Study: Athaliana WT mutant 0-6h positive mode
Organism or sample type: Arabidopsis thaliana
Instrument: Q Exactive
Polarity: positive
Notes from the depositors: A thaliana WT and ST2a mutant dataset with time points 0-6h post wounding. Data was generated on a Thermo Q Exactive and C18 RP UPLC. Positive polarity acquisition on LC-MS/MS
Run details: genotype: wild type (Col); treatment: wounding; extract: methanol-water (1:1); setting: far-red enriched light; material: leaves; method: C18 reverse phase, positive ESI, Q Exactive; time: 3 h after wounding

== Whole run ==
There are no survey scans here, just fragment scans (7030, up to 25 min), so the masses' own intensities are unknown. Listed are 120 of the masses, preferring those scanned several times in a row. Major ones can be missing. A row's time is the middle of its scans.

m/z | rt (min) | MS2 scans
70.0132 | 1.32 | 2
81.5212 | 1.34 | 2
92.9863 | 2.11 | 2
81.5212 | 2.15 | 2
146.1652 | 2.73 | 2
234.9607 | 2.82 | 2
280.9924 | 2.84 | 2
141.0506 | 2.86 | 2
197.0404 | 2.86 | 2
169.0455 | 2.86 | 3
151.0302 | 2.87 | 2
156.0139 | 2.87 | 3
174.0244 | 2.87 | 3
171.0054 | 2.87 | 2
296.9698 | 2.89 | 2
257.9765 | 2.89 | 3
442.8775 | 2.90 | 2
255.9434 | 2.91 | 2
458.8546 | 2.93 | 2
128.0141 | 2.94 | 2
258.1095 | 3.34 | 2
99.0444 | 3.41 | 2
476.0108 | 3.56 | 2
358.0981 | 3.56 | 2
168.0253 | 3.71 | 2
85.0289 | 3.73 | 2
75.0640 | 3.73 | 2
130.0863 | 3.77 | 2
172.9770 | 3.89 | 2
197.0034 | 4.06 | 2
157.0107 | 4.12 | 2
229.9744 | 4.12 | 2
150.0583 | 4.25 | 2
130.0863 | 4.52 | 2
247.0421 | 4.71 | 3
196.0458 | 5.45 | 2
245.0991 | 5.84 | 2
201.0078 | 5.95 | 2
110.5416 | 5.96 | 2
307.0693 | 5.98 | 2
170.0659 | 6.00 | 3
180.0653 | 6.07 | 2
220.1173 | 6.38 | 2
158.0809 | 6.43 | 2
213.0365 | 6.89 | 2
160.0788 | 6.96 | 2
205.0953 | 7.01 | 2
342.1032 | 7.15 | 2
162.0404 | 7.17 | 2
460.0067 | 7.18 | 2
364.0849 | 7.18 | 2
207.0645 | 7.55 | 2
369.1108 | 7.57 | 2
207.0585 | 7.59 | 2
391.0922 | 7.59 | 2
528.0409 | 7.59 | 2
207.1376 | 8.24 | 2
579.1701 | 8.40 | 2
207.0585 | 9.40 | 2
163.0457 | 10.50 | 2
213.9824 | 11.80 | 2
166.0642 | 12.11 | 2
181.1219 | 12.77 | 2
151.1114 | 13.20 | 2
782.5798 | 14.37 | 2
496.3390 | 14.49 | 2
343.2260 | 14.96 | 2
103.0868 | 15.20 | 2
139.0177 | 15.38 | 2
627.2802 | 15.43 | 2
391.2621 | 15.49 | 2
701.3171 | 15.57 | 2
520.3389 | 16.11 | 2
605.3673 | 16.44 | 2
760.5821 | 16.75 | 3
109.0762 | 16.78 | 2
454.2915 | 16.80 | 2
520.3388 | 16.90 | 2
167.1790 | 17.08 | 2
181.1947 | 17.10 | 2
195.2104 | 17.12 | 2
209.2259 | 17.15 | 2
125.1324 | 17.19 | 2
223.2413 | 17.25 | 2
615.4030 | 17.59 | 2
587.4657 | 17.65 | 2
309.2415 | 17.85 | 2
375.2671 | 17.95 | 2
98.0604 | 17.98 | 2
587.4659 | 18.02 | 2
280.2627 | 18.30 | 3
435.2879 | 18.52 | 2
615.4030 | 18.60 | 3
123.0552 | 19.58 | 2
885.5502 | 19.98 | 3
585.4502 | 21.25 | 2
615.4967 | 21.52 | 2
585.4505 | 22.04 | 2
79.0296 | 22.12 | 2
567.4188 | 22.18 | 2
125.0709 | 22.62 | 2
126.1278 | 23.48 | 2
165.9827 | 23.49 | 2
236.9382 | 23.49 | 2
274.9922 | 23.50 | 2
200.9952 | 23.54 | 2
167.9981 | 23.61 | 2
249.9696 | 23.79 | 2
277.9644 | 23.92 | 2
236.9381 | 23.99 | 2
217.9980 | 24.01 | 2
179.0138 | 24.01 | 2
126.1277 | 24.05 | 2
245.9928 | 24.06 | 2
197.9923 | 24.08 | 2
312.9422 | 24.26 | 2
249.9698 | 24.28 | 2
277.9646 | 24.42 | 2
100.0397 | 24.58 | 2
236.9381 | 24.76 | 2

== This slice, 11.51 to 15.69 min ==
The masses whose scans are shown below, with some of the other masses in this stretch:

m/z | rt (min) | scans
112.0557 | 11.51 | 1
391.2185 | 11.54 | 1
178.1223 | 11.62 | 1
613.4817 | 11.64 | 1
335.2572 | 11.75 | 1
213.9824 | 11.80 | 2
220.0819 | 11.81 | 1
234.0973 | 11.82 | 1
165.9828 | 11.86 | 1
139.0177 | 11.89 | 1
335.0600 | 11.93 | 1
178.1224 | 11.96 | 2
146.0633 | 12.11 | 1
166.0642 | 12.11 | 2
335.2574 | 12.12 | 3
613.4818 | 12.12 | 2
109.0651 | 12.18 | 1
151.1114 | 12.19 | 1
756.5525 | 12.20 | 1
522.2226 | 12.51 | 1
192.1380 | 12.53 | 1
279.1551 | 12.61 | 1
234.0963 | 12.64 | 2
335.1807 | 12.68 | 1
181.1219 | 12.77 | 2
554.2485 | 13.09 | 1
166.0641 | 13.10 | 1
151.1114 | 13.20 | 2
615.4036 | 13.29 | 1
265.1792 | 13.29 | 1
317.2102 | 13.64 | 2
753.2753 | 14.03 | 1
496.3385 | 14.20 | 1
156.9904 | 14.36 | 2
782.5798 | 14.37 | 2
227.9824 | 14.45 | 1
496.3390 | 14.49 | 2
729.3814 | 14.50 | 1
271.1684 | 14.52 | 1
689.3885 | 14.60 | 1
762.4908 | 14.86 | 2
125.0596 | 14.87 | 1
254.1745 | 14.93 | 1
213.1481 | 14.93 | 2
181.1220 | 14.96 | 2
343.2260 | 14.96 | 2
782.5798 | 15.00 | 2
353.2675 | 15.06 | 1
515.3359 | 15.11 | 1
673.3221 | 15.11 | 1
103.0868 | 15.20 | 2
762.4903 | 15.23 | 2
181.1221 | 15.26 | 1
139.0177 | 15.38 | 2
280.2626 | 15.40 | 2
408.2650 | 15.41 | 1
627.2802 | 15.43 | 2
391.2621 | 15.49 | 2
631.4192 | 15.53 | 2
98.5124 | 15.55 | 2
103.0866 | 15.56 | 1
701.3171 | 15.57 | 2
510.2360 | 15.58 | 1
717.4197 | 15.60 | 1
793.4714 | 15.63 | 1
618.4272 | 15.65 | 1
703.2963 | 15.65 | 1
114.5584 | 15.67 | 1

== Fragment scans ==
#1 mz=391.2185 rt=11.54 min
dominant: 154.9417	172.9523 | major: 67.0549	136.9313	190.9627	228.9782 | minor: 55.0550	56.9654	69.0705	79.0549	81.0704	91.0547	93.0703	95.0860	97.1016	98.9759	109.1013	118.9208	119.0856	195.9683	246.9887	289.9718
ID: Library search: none. No formula scored well. Fragments with one fitting formula: 119.0856 C9H11+, 109.1013 C8H13+, 97.1016 C7H13+, 95.0860 C7H11+, 93.0703 C7H9+, 91.0547 C7H7+, 81.0704 C6H9+, 79.0549 C6H7+, 69.0705 C5H9+, 67.0549 C5H7+, 55.0550 C4H7+.

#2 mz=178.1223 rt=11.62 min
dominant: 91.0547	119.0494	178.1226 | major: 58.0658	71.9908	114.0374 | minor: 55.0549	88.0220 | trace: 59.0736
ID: The ion is C11H16NO+. Confidence 1.00.
Possible structures for C11H16NO [M]+ (probability): trimethyl-(2-oxo-1-phenylethyl)azanium, C[N+](C)(C)C(C=O)c1ccccc1 (0.09); (4-formylphenyl)methyl-trimethylazanium, C[N+](C)(C)Cc1ccc(C=O)cc1 (0.09); trimethyl(phenacyl)azanium, C[N+](C)(C)CC(=O)c1ccccc1 (0.07); something else (0.75)
Annotated peaks: 55.0549 C4H7+ (loss of C7H9NO); 58.0658 C3H8N+ (loss of C8H8O); 91.0547 C7H7+ (loss of C4H9NO); 119.0494 C8H7O+ (loss of C3H9N); 178.1226 C11H16NO+ precursor

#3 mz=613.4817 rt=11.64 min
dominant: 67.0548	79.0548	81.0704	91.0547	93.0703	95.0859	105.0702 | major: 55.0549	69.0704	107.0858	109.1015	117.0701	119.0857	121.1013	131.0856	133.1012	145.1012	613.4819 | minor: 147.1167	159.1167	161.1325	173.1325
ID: C39H65O5+; most likely C39H64O5 as [M+H]+. No structure assigned. Confidence 0.98. Likely class: Glycerolipids.
Annotated peaks: 55.0549 C4H7+; 67.0548 C5H7+; 69.0704 C5H9+; 79.0548 C6H7+; 81.0704 C6H9+; 91.0547 C7H7+; 93.0703 C7H9+; 95.0859 C7H11+; 105.0702 C8H9+; 107.0858 C8H11+; 109.1015 C8H13+; 117.0701 C9H9+; 119.0857 C9H11+; 121.1013 C9H13+; 131.0856 C10H11+; 133.1012 C10H13+; 145.1012 C11H13+; 147.1167 C11H15+; 159.1167 C12H15+; 161.1325 C12H17+; 173.1325 C13H17+; 613.4819 C39H65O5+ precursor

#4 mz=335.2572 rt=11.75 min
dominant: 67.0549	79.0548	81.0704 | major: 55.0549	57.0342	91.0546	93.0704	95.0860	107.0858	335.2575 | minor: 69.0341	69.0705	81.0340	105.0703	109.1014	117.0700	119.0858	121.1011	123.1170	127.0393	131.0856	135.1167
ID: The ion is C21H35O3+. Confidence 1.00.
Annotated peaks: 55.0549 C4H7+; 57.0342 C3H5O+; 67.0549 C5H7+; 69.0341 C4H5O+; 69.0705 C5H9+; 79.0548 C6H7+; 81.0340 C5H5O+; 81.0704 C6H9+; 91.0546 C7H7+; 93.0704 C7H9+; 95.0860 C7H11+; 105.0703 C8H9+; 107.0858 C8H11+; 109.1014 C8H13+; 117.0700 C9H9+; 119.0858 C9H11+; 121.1011 C9H13+; 123.1170 C9H15+; 127.0393 C6H7O3+; 131.0856 C10H11+; 135.1167 C10H15+; 335.2575 C21H35O3+ precursor

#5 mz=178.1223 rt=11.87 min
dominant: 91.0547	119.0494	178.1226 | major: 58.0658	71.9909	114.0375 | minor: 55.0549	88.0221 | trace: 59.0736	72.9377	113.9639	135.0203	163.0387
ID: The ion is C11H16NO+. Confidence 1.00.
Possible structures for C11H16NO [M]+ (probability): trimethyl-(2-oxo-1-phenylethyl)azanium, C[N+](C)(C)C(C=O)c1ccccc1 (0.09); (4-formylphenyl)methyl-trimethylazanium, C[N+](C)(C)Cc1ccc(C=O)cc1 (0.09); trimethyl(phenacyl)azanium, C[N+](C)(C)CC(=O)c1ccccc1 (0.07); something else (0.75)
Annotated peaks: 55.0549 C4H7+ (loss of C7H9NO); 58.0658 C3H8N+ (loss of C8H8O); 91.0547 C7H7+ (loss of C4H9NO); 119.0494 C8H7O+ (loss of C3H9N); 178.1226 C11H16NO+ precursor

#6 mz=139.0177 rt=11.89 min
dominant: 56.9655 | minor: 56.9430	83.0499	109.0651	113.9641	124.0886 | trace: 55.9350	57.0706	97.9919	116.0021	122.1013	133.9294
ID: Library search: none. No formula scored well.

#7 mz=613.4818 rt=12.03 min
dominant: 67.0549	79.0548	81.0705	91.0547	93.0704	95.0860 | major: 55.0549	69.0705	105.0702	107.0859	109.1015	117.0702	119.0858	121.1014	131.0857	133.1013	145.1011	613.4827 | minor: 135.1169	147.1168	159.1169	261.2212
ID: C39H65O5+; most likely C39H64O5 as [M+H]+. No structure assigned. Confidence 0.98. Likely class: Glycerolipids.
Annotated peaks: 55.0549 C4H7+; 67.0549 C5H7+; 69.0705 C5H9+; 79.0548 C6H7+; 81.0705 C6H9+; 91.0547 C7H7+; 93.0704 C7H9+; 95.0860 C7H11+; 105.0702 C8H9+; 107.0859 C8H11+; 109.1015 C8H13+; 117.0702 C9H9+; 119.0858 C9H11+; 121.1014 C9H13+; 131.0857 C10H11+; 133.1013 C10H13+; 135.1169 C10H15+; 145.1011 C11H13+; 147.1168 C11H15+; 159.1169 C12H15+; 261.2212 C18H29O+; 613.4827 C39H65O5+ precursor

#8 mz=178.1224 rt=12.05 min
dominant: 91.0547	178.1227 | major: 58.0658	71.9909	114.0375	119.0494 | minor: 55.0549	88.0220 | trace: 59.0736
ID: The ion is C11H16NO+. Confidence 1.00.
Possible structures for C11H16NO [M]+ (probability): trimethyl-(2-oxo-1-phenylethyl)azanium, C[N+](C)(C)C(C=O)c1ccccc1 (0.09); (4-formylphenyl)methyl-trimethylazanium, C[N+](C)(C)Cc1ccc(C=O)cc1 (0.09); trimethyl(phenacyl)azanium, C[N+](C)(C)CC(=O)c1ccccc1 (0.07); something else (0.75)
Annotated peaks: 55.0549 C4H7+ (loss of C7H9NO); 58.0658 C3H8N+ (loss of C8H8O); 91.0547 C7H7+ (loss of C4H9NO); 119.0494 C8H7O+ (loss of C3H9N); 178.1227 C11H16NO+ precursor

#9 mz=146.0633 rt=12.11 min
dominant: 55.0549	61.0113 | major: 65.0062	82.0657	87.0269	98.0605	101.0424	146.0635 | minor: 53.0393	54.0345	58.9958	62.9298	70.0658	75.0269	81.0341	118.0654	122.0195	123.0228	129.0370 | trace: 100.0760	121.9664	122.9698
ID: The ion is C6H12NOS+. Confidence 1.00. Likely class: Sulfoxides.
Annotated peaks: 53.0393 C4H5+ (loss of C2H7NOS); 54.0345 C3H4N+ (loss of C3H8OS); 55.0549 C4H7+ (loss of C2H5NOS); 58.9958 C2H3S+ (loss of C4H9NO); 61.0113 C2H5S+ (loss of C4H7NO); 65.0062 CH5OS+ (loss of C5H7N); 70.0658 C4H8N+ (loss of C2H4OS); 75.0269 C3H7S+ (loss of C3H5NO); 81.0341 C5H5O+; 82.0657 C5H8N+ (loss of CH4OS); 87.0269 C4H7S+ (loss of C2H5NO); 98.0605 C5H8NO+ (loss of CH4S); 101.0424 C5H9S+ (loss of CH3NO); 129.0370 C6H9OS+ (loss of NH3); 146.0635 C6H12NOS+ precursor

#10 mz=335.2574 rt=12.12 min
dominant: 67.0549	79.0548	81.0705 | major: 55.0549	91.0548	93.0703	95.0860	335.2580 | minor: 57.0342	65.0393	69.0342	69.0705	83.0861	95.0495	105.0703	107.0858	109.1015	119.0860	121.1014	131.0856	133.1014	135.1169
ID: The ion is C21H35O3+. Confidence 1.00.
Annotated peaks: 55.0549 C4H7+; 57.0342 C3H5O+; 65.0393 C5H5+; 67.0549 C5H7+; 69.0342 C4H5O+; 69.0705 C5H9+; 79.0548 C6H7+; 81.0705 C6H9+; 83.0861 C6H11+; 91.0548 C7H7+; 93.0703 C7H9+; 95.0495 C6H7O+; 95.0860 C7H11+; 105.0703 C8H9+; 107.0858 C8H11+; 109.1015 C8H13+; 119.0860 C9H11+; 121.1014 C9H13+; 131.0856 C10H11+; 133.1014 C10H13+; 135.1169 C10H15+; 335.2580 C21H35O3+ precursor

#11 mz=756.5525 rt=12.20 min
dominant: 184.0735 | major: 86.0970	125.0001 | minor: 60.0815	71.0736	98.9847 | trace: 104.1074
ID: [M+H]+ of PC 34:3, C42H78NO8P (rule-based lipid annotation). Only the total of carbons and double bonds is known.
Annotated peaks: 60.0815 C3H10N+; 86.0970 C5H12N+; 98.9847 H4O4P+; 125.0001 C2H6O4P+; 184.0735 C5H15NO4P+

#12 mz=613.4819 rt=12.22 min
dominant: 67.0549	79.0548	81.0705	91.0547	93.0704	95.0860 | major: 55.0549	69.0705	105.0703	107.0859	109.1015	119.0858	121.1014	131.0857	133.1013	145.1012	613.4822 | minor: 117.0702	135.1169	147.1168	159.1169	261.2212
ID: C39H65O5+; most likely C39H64O5 as [M+H]+. No structure assigned. Confidence 0.98. Likely class: Glycerolipids.
Annotated peaks: 55.0549 C4H7+; 67.0549 C5H7+; 69.0705 C5H9+; 79.0548 C6H7+; 81.0705 C6H9+; 91.0547 C7H7+; 93.0704 C7H9+; 95.0860 C7H11+; 105.0703 C8H9+; 107.0859 C8H11+; 109.1015 C8H13+; 117.0702 C9H9+; 119.0858 C9H11+; 121.1014 C9H13+; 131.0857 C10H11+; 133.1013 C10H13+; 135.1169 C10H15+; 145.1012 C11H13+; 147.1168 C11H15+; 159.1169 C12H15+; 261.2212 C18H29O+; 613.4822 C39H65O5+ precursor

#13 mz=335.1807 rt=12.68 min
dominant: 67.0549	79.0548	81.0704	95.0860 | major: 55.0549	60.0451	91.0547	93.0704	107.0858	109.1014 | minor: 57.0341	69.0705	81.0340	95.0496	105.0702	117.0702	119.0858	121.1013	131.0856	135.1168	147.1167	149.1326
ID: Best ion formula, uncertain: C17H28NaO5+. Confidence 0.59.
Annotated peaks: 55.0549 C4H7+; 57.0341 C3H5O+; 67.0549 C5H7+; 69.0705 C5H9+; 79.0548 C6H7+; 81.0340 C5H5O+; 81.0704 C6H9+; 91.0547 C7H7+; 93.0704 C7H9+; 95.0496 C6H7O+; 95.0860 C7H11+; 105.0702 C8H9+; 107.0858 C8H11+; 109.1014 C8H13+; 117.0702 C9H9+; 119.0858 C9H11+; 121.1013 C9H13+; 131.0856 C10H11+; 135.1168 C10H15+; 147.1167 C11H15+ (loss of C6H13NaO5); 149.1326 C11H17+ (loss of C6H11NaO5)

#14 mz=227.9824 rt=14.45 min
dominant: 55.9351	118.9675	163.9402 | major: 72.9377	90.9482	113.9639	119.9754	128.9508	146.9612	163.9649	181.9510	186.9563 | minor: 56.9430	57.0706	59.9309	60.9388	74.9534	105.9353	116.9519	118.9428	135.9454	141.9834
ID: Reads as inorganic or metal-containing ion. Confidence 0.80.

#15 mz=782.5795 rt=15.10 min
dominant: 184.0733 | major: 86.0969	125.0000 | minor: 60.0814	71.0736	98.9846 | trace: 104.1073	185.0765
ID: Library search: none. No formula scored well. Fragments with one fitting formula: 86.0969 C5H12N+, 60.0814 C3H10N+.

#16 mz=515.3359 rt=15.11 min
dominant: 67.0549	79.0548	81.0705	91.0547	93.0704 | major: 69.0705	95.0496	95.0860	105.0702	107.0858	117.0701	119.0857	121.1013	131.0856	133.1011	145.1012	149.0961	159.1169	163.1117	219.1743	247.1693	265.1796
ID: Best ion formula, uncertain: C31H47O6+. Confidence 0.77.
Annotated peaks: 67.0549 C5H7+; 69.0705 C5H9+; 79.0548 C6H7+; 81.0705 C6H9+; 91.0547 C7H7+; 93.0704 C7H9+; 95.0496 C6H7O+; 95.0860 C7H11+; 105.0702 C8H9+; 107.0858 C8H11+; 117.0701 C9H9+; 119.0857 C9H11+; 121.1013 C9H13+; 131.0856 C10H11+; 133.1011 C10H13+; 145.1012 C11H13+; 149.0961 C10H13O+; 159.1169 C12H15+; 163.1117 C11H15O+; 219.1743 C15H23O+; 247.1693 C16H23O2+; 265.1796 C16H25O3+

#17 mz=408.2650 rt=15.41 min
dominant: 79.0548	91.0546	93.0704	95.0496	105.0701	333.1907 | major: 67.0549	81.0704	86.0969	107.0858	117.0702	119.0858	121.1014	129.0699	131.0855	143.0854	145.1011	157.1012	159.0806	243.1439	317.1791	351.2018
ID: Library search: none. No formula scored well. Fragments with one fitting formula: 157.1012 C12H13+, 145.1011 C11H13+, 143.0854 C11H11+, 131.0855 C10H11+, 129.0699 C10H9+, 121.1014 C9H13+, 119.0858 C9H11+, 117.0702 C9H9+, 107.0858 C8H11+, 105.0701 C8H9+, 95.0496 C6H7O+, 93.0704 C7H9+, 91.0546 C7H7+, 86.0969 C5H12N+, 81.0704 C6H9+, 79.0548 C6H7+, 67.0549 C5H7+.

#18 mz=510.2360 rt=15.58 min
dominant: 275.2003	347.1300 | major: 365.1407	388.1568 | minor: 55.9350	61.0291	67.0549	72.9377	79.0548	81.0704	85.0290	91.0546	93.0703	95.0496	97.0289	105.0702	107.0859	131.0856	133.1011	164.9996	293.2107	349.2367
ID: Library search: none. No formula scored well. Fragments with one fitting formula: 133.1011 C10H13+, 131.0856 C10H11+, 107.0859 C8H11+, 105.0702 C8H9+, 97.0289 C5H5O2+, 95.0496 C6H7O+, 93.0703 C7H9+, 91.0546 C7H7+, 85.0290 C4H5O2+, 81.0704 C6H9+, 79.0548 C6H7+, 67.0549 C5H7+, 61.0291 C2H5O2+.

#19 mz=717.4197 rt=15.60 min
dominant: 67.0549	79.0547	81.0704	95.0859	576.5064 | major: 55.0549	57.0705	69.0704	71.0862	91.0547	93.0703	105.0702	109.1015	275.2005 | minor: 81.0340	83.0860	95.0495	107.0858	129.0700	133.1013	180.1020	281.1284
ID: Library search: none. No formula scored well. Fragments with one fitting formula: 133.1013 C10H13+, 129.0700 C10H9+, 109.1015 C8H13+, 107.0858 C8H11+, 105.0702 C8H9+, 95.0859 C7H11+, 95.0495 C6H7O+, 93.0703 C7H9+, 91.0547 C7H7+, 83.0860 C6H11+, 81.0704 C6H9+, 81.0340 C5H5O+, 79.0547 C6H7+, 71.0862 C5H11+, 69.0704 C5H9+, 67.0549 C5H7+, 57.0705 C4H9+, 55.0549 C4H7+.

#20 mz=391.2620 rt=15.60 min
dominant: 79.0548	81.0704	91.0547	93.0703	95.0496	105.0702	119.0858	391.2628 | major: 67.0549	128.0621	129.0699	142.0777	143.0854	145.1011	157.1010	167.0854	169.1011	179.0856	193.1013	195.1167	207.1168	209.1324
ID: Best ion formula, uncertain: C27H35O2+. This ion alone may not settle the call. Confidence 0.64.
Annotated peaks: 67.0549 C5H7+; 79.0548 C6H7+; 81.0704 C6H9+; 91.0547 C7H7+; 93.0703 C7H9+; 95.0496 C6H7O+; 105.0702 C8H9+; 119.0858 C9H11+; 128.0621 C10H8+•; 129.0699 C10H9+; 142.0777 C11H10+•; 143.0854 C11H11+; 145.1011 C11H13+; 157.1010 C12H13+; 167.0854 C13H11+; 169.1011 C13H13+; 179.0856 C14H11+; 193.1013 C15H13+ (loss of C12H22O2); 195.1167 C15H15+ (loss of C12H20O2); 207.1168 C16H15+ (loss of C11H20O2); 209.1324 C16H17+ (loss of C11H18O2); 391.2628 C27H35O2+ precursor

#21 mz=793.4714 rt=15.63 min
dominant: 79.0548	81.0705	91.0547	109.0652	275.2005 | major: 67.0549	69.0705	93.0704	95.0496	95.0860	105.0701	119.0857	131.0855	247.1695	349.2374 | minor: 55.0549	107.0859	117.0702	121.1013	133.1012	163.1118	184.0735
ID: Best ion formula, uncertain: C43H69O13+. This ion alone may not settle the call. Confidence 0.77.
Annotated peaks: 55.0549 C4H7+; 67.0549 C5H7+; 69.0705 C5H9+; 79.0548 C6H7+; 81.0705 C6H9+; 91.0547 C7H7+; 93.0704 C7H9+; 95.0496 C6H7O+; 95.0860 C7H11+; 105.0701 C8H9+; 107.0859 C8H11+; 109.0652 C7H9O+; 117.0702 C9H9+; 119.0857 C9H11+; 121.1013 C9H13+; 131.0855 C10H11+; 133.1012 C10H13+; 163.1118 C11H15O+; 247.1695 C16H23O2+; 275.2005 C18H27O2+; 349.2374 C21H33O4+

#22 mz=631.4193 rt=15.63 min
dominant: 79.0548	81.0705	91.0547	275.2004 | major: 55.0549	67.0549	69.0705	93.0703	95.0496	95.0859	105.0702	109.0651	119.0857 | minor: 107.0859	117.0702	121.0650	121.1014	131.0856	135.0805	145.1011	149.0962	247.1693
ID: Best ion formula, uncertain: C37H59O8+. Confidence 0.78.
Annotated peaks: 55.0549 C4H7+; 67.0549 C5H7+; 69.0705 C5H9+; 79.0548 C6H7+; 81.0705 C6H9+; 91.0547 C7H7+; 93.0703 C7H9+; 95.0496 C6H7O+; 95.0859 C7H11+; 105.0702 C8H9+; 107.0859 C8H11+; 109.0651 C7H9O+; 117.0702 C9H9+; 119.0857 C9H11+; 121.0650 C8H9O+; 121.1014 C9H13+; 131.0856 C10H11+; 135.0805 C9H11O+; 145.1011 C11H13+; 149.0962 C10H13O+; 247.1693 C16H23O2+; 275.2004 C18H27O2+

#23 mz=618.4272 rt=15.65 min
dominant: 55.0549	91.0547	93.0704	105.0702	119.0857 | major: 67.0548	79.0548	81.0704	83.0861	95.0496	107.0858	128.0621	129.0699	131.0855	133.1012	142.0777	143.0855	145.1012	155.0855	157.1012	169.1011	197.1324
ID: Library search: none. Formula candidates: C36H61NO5P+ 0.25. Fragments with one fitting formula: 169.1011 C13H13+, 157.1012 C12H13+, 155.0855 C12H11+, 145.1012 C11H13+, 143.0855 C11H11+, 133.1012 C10H13+, 131.0855 C10H11+, 129.0699 C10H9+, 119.0857 C9H11+, 107.0858 C8H11+, 105.0702 C8H9+, 95.0496 C6H7O+, 93.0704 C7H9+, 91.0547 C7H7+, 83.0861 C6H11+, 81.0704 C6H9+, 79.0548 C6H7+, 67.0548 C5H7+, 55.0549 C4H7+.

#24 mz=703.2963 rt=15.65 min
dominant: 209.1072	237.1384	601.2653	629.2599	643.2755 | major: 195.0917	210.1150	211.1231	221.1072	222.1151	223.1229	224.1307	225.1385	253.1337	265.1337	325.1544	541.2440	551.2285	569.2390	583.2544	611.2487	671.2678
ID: Best ion formula, uncertain: C37H43N4O10+. Confidence 0.51.
Annotated peaks: 195.0917 C13H11N2+; 209.1072 C14H13N2+; 210.1150 C14H14N2+•; 211.1231 C14H15N2+; 221.1072 C15H13N2+; 222.1151 C15H14N2+•; 223.1229 C15H15N2+; 224.1307 C15H16N2+•; 225.1385 C15H17N2+; 237.1384 C16H17N2+; 253.1337 C16H17N2O+; 265.1337 C17H17N2O+; 325.1544 C19H21N2O3+; 611.2487 C31H37N3O10+•; 629.2599 C34H37N4O8+ (loss of C3H6O2); 643.2755 C35H39N4O8+ (loss of C2H4O2)

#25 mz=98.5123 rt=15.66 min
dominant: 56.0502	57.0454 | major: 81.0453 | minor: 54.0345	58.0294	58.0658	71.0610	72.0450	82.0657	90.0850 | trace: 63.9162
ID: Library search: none. No formula scored well.

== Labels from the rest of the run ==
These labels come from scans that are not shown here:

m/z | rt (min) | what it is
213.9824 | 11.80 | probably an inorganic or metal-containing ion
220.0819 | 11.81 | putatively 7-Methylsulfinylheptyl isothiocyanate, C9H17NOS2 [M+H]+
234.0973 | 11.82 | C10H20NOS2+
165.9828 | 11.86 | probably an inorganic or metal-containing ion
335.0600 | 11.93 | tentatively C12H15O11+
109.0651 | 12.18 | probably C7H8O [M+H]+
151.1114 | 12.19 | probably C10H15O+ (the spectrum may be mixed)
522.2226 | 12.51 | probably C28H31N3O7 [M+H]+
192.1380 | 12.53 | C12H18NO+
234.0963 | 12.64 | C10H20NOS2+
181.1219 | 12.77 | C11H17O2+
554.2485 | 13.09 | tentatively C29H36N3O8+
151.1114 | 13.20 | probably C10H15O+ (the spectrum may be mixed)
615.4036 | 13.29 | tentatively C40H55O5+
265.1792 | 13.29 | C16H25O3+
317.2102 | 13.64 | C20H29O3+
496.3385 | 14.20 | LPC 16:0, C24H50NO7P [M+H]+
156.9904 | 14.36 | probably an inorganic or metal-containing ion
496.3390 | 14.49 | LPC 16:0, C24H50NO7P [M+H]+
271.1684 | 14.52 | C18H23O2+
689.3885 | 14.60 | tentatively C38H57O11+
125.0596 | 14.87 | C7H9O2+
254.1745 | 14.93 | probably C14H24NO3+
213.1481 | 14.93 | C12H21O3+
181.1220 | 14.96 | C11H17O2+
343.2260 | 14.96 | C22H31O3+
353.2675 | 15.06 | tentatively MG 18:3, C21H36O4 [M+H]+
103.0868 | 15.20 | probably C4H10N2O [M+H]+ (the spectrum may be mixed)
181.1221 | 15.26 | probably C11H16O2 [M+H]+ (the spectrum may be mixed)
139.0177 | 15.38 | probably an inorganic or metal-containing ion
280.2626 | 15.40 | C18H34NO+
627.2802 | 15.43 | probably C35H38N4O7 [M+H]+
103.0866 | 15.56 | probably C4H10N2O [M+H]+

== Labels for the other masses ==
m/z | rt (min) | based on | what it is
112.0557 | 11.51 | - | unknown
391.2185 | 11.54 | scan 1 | unknown
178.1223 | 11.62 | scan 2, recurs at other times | C11H16NO+ (perhaps background, or a peak's tail)
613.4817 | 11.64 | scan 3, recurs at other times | probably C39H64O5 [M+H]+ (perhaps background, or a peak's tail)
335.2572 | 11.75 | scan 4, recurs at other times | C21H35O3+ (perhaps background, or a peak's tail)
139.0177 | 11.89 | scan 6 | unknown
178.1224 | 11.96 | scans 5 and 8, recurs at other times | C11H16NO+ (perhaps background, or a peak's tail)
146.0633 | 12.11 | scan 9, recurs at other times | C6H12NOS+ (perhaps background, or a peak's tail)
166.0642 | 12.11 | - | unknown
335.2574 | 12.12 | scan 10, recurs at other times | C21H35O3+ (perhaps background, or a peak's tail)
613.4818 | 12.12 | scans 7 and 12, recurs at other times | probably C39H64O5 [M+H]+ (perhaps background, or a peak's tail)
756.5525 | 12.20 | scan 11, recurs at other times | PC 34:3, C42H78NO8P [M+H]+ (perhaps background, or a peak's tail)
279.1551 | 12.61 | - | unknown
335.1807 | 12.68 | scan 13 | tentatively C17H28NaO5+
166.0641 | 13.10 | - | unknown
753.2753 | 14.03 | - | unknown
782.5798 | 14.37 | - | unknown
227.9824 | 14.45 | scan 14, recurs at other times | probably an inorganic or metal-containing ion (perhaps background, or a peak's tail)
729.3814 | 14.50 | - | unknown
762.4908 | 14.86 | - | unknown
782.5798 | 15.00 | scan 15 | unknown
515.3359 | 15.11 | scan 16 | tentatively C31H47O6+
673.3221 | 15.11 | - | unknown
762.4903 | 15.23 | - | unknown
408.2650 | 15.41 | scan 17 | unknown
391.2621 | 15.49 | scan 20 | tentatively C27H35O2+
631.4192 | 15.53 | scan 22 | tentatively C37H59O8+
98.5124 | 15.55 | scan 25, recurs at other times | unknown (perhaps background, or a peak's tail)
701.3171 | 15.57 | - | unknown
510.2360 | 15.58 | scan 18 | unknown
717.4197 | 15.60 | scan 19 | unknown
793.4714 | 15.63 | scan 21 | tentatively C43H69O13+
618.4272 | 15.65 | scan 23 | unknown
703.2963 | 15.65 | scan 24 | tentatively C37H43N4O10+
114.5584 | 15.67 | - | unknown